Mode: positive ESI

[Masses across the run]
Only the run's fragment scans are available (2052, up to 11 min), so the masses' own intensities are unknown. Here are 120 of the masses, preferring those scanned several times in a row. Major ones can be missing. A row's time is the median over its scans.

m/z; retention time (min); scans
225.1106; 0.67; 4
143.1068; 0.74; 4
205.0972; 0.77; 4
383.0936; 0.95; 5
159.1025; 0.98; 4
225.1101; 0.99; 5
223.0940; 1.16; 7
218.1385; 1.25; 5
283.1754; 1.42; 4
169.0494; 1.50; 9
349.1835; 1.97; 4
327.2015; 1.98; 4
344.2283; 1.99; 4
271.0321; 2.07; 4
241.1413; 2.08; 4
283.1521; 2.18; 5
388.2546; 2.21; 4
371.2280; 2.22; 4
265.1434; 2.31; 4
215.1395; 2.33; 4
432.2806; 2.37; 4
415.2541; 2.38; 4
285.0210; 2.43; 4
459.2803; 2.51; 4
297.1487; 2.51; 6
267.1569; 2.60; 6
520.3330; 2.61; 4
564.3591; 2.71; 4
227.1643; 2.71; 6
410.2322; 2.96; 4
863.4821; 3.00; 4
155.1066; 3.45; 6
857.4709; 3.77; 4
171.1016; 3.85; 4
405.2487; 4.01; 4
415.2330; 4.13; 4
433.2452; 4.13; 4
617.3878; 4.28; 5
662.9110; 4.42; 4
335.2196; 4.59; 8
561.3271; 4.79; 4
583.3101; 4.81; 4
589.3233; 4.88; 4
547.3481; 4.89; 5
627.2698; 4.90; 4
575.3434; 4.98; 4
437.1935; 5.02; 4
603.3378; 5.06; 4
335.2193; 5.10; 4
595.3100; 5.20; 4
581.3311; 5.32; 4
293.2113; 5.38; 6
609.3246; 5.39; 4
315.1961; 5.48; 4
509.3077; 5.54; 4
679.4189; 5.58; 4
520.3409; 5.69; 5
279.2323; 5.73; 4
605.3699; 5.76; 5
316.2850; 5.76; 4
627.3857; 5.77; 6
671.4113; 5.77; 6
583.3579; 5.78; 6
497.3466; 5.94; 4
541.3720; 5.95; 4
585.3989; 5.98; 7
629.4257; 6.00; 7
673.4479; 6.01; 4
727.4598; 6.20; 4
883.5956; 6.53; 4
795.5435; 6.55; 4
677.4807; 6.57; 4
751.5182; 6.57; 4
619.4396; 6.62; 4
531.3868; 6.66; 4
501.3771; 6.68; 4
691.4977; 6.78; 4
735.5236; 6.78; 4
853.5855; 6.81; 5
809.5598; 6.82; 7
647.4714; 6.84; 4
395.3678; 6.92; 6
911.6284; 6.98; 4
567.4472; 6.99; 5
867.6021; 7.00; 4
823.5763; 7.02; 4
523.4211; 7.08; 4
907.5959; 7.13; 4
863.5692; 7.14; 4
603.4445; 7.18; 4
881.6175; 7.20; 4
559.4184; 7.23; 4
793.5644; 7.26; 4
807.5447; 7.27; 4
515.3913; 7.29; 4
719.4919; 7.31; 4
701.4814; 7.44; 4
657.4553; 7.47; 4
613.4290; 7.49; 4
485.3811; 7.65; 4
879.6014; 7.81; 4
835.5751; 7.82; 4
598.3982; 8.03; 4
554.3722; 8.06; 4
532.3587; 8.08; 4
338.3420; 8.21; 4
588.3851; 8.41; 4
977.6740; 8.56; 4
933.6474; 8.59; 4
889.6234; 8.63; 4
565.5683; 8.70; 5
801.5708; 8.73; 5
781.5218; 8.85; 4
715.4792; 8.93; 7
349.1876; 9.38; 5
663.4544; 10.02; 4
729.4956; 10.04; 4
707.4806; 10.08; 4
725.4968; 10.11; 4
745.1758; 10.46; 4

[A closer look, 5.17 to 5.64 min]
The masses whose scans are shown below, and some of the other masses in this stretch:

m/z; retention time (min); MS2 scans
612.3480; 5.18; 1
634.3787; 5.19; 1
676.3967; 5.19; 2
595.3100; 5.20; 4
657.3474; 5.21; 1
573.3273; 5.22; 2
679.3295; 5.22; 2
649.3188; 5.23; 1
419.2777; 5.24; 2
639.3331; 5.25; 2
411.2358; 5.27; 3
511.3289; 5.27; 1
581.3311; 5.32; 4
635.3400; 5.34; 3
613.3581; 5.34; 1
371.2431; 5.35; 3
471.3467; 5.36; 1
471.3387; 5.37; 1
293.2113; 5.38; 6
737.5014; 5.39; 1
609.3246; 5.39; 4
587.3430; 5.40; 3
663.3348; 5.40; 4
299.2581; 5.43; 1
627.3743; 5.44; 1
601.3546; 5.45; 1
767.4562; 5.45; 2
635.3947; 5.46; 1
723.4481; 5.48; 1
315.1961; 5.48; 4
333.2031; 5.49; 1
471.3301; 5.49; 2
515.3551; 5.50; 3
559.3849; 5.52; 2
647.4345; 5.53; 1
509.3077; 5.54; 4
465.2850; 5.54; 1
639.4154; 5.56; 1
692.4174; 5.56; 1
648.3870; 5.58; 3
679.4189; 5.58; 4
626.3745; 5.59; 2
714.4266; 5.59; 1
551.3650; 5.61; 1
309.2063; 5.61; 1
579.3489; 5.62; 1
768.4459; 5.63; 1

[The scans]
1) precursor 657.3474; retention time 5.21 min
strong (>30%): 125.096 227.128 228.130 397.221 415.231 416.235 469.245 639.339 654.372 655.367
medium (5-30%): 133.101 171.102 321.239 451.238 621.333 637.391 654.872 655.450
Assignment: Low-mass fragments fit 171.102 C9H15O3+, 133.101 C10H13+, 125.096 C8H13O+. Formula: undetermined. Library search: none.

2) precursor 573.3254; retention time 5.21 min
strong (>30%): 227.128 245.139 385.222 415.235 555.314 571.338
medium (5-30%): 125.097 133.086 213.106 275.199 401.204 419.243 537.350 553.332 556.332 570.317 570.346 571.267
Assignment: Tentative composition C30H45N4O7+. A better scan would help confirm this.
Peaks:
  125.097 C8H13O+
  275.199 C18H27O2+
  401.204 C17H29N4O7+ (loss of C13H16)
  419.243 C24H35O6+ (loss of C6H10N4O)
  555.314 C30H43N4O6+ (loss of H2O)

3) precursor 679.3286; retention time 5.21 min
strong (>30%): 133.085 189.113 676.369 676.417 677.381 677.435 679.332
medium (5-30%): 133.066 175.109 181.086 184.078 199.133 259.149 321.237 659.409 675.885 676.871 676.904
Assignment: Formula: undetermined. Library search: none.

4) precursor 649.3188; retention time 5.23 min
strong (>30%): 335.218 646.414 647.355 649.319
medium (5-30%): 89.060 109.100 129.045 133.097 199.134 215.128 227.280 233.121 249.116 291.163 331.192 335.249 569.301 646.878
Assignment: Low-mass fragments fit 133.097 C5H13N2O2+, 109.100 C8H13+. Formula: undetermined. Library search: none.

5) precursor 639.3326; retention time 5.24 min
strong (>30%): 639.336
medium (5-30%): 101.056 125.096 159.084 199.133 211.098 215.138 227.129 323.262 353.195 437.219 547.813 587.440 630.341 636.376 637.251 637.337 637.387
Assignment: Tentative composition C31H52NaO12+. A better scan would help confirm this.

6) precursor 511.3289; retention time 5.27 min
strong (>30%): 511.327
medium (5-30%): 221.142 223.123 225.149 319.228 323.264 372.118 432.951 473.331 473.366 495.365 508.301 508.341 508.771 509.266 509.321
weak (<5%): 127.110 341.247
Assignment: Formula: undetermined. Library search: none.

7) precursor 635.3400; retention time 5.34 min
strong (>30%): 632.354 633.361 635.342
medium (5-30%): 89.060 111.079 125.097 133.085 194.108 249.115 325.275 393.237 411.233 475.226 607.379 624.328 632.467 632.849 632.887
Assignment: Low-mass fragments fit 89.060 C4H9O2+. Commonly read as 89.060 (polyethylene glycol unit), though other structures fit. Formula: undetermined. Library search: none.

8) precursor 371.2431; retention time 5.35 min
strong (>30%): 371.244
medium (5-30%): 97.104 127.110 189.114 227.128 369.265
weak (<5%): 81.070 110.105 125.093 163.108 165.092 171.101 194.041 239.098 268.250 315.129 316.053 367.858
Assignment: Low-mass fragments fit 171.101 C9H15O3+, 81.070 C6H9+. Formula: undetermined. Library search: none.

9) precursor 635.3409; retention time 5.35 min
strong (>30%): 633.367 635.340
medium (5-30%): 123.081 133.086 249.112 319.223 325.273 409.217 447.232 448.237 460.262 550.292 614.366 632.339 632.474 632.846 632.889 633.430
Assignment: Low-mass fragments fit 133.086 C6H13O3+, 123.081 C8H11O+. Commonly read as 133.086 (polyethylene glycol unit), though other structures fit. Formula: undetermined. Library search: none.

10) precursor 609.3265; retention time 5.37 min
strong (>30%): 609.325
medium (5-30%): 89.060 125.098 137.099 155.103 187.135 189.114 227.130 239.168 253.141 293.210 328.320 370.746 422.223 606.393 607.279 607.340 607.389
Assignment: Tentative composition C30H50NaO11+. This ion alone may not settle the call.

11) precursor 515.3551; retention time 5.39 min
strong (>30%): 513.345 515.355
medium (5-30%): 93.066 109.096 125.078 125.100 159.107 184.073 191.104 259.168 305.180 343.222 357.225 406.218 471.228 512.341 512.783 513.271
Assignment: Formula: undetermined. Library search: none.

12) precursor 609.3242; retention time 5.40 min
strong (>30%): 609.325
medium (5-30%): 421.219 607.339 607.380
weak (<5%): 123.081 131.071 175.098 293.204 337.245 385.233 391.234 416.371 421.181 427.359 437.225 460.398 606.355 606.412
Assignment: Tentative composition C30H50NaO11+. This ion alone may not settle the call.

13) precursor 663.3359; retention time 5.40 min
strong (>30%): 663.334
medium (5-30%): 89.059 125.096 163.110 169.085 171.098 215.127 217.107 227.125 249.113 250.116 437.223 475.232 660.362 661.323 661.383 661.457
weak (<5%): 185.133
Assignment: Tentative composition C33H52NaO12+. A better scan would help confirm this.

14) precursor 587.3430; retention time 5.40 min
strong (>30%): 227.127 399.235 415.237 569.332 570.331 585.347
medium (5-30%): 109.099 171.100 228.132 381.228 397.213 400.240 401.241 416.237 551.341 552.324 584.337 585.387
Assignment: The ion is C30H51O11+. A better scan would help confirm this.

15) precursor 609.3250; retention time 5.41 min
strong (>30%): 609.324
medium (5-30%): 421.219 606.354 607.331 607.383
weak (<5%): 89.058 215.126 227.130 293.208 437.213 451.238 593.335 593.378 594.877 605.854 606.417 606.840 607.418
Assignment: Tentative composition C30H50NaO11+. This ion alone may not settle the call.

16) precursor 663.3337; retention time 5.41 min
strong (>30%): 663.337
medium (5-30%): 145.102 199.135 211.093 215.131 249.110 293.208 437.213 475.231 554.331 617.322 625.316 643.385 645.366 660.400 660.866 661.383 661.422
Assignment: Tentative composition C33H52NaO12+. A better scan would help confirm this.

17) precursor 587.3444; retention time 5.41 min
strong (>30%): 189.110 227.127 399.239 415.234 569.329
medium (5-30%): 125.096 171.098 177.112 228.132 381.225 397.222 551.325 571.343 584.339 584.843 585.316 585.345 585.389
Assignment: Tentative composition C30H51O11+. A better scan would help confirm this.
Peaks:
  125.096 C8H13O+
  177.112 C8H17O4+
  227.127 C12H19O4+
  381.225 C21H33O6+
  397.222 C21H33O7+ (loss of C9H18O4)
  399.239 C21H35O7+ (loss of C9H16O4)
  569.329 C30H49O10+ (loss of H2O)

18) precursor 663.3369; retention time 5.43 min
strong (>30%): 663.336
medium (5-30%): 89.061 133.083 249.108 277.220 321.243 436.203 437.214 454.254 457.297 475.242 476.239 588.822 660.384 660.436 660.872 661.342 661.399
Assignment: Tentative composition C33H52NaO12+. A better scan would help confirm this.

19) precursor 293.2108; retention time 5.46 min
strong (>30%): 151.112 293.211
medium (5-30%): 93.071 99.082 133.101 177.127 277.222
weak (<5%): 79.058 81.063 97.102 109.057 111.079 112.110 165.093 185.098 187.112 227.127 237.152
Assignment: Likely formula C18H28O3 ([M+H]+, ion C18H29O3+).
Candidates for C18H28O3 [M+H]+, with the chance of each:
  Mueggelone, CCC=CCC1OC1C=CC1CCCCCCCC(=O)O1: 0.16
  (3-hydroxy-1-adamantyl) (E)-2-propan-2-ylpent-3-enoate, CC=CC(C(=O)OC12CC3CC(CC(O)(C3)C1)C2)C(C)C: 0.09
  other: 0.75
Peaks:
  93.071 C7H9+
  111.079 C7H11O+ (loss of C11H18O2)
  133.101 C10H13+ (loss of C8H16O3)
  151.112 C10H15O+ (loss of C8H14O2)
  177.127 C12H17O+ (loss of C6H12O2)
  293.211 C18H29O3+ precursor

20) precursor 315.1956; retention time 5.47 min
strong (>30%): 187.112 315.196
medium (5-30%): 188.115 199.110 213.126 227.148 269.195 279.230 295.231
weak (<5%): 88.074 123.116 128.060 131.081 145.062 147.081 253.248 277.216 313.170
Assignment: Likely CC(C)c1ccc2c(c1)C(=O)CC1C(C)(C(=O)O)CCCC21C or a close isomer (C20H26O3, [M+H]+). Class: Prenol lipids.
Candidates for C20H26O3 [M+H]+, with the chance of each:
  CC(C)c1ccc2c(c1)C(=O)CC1C(C)(C(=O)O)CCCC21C: 0.43
  other: 0.57
Peaks:
  123.116 C9H15+ (loss of C11H12O3)
  147.081 C10H11O+ (loss of C10H16O2)
  187.112 C13H15O+ (loss of C7H12O2)
  199.110 C14H15O+ (loss of C6H12O2)
  315.196 C20H27O3+ precursor

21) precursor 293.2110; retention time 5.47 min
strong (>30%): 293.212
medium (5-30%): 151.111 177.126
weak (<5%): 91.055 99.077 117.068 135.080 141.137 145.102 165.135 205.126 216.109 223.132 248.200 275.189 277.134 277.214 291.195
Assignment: Tentative composition C18H29O3+.

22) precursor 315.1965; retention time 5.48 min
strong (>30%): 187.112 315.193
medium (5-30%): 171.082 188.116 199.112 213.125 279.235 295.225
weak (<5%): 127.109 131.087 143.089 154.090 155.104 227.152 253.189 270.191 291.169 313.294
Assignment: Tentative composition C20H27O3+.

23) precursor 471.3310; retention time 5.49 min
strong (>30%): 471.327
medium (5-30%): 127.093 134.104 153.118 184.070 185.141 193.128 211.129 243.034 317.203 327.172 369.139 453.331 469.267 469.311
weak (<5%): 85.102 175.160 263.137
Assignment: Low-mass fragments fit 85.102 C6H13+. Formula: undetermined. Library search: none.

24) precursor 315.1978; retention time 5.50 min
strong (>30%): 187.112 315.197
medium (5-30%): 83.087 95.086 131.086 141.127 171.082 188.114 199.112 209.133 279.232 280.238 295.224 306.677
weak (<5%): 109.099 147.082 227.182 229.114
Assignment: Low-mass fragments fit 141.127 C9H17O+, 95.086 C7H11+. Formula: undetermined. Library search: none.

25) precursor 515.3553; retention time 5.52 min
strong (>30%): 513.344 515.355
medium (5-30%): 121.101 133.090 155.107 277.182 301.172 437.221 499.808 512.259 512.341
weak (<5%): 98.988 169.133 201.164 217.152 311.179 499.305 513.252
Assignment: Tentative composition C28H51O8+. A better scan would help confirm this.

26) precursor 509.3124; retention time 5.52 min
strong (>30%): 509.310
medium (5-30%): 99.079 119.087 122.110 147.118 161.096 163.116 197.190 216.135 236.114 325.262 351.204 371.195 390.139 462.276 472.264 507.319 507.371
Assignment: Formula: undetermined. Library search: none.

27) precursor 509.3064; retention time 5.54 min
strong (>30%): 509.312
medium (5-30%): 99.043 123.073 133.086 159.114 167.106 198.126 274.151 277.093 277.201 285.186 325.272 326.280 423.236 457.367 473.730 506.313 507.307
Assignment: Low-mass fragments fit 133.086 C6H13O3+. Commonly read as 133.086 (polyethylene glycol unit), though other structures fit. Formula: undetermined. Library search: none.

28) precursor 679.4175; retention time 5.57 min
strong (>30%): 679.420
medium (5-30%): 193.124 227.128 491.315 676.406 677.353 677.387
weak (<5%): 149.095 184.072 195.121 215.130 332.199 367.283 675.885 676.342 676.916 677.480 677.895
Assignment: Tentative composition C39H60NaO8+. A better scan would help confirm this.

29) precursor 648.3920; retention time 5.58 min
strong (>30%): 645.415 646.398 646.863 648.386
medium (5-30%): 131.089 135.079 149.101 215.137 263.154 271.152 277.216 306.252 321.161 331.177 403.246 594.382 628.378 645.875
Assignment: Formula: undetermined. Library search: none.

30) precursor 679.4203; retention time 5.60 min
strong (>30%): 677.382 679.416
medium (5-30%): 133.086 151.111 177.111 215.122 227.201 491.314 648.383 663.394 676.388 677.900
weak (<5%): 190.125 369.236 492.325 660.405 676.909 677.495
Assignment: Tentative composition C39H60NaO8+. A better scan would help confirm this.

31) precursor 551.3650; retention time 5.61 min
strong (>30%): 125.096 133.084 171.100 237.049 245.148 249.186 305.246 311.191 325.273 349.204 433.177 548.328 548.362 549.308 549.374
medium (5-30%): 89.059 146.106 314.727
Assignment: Low-mass fragments fit 125.096 C8H13O+, 89.059 C4H9O2+. Commonly read as 89.059 (polyethylene glycol unit), though other structures fit. Formula: undetermined. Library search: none.

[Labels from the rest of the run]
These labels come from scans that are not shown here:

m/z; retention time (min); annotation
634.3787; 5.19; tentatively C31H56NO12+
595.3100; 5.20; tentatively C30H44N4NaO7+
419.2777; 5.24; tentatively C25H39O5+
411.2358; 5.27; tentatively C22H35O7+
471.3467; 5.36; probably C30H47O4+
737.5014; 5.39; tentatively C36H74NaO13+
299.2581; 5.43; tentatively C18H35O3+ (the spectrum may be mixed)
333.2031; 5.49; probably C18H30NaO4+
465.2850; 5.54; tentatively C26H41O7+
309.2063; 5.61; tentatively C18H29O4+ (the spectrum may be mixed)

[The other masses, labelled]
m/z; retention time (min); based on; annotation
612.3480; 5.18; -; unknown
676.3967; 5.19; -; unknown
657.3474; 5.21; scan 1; unknown
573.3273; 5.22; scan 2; tentatively C30H45N4O7+
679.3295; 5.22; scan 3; unknown
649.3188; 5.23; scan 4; unknown
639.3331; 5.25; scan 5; tentatively C31H52NaO12+
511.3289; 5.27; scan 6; unknown
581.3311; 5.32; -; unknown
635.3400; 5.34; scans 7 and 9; unknown
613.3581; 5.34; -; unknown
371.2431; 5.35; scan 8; unknown
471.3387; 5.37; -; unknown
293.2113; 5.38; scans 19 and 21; probably C18H28O3 [M+H]+
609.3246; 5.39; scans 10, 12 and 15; tentatively C30H50NaO11+
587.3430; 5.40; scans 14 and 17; probably C30H51O11+
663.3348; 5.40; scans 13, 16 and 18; tentatively C33H52NaO12+
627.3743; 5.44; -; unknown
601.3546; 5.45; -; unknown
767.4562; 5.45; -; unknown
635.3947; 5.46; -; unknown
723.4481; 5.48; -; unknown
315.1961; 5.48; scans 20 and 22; likely CC(C)c1ccc2c(c1)C(=O)CC1C(C)(C(=O)O)CCCC21C or an isomer, C20H26O3 [M+H]+
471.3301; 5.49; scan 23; unknown
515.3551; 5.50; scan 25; tentatively C28H51O8+
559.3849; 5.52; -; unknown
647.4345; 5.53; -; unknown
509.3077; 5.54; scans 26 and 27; unknown
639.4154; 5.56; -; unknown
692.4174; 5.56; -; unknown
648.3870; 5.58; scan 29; unknown
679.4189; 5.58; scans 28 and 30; tentatively C39H60NaO8+
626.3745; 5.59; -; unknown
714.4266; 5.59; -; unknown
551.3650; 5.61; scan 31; unknown
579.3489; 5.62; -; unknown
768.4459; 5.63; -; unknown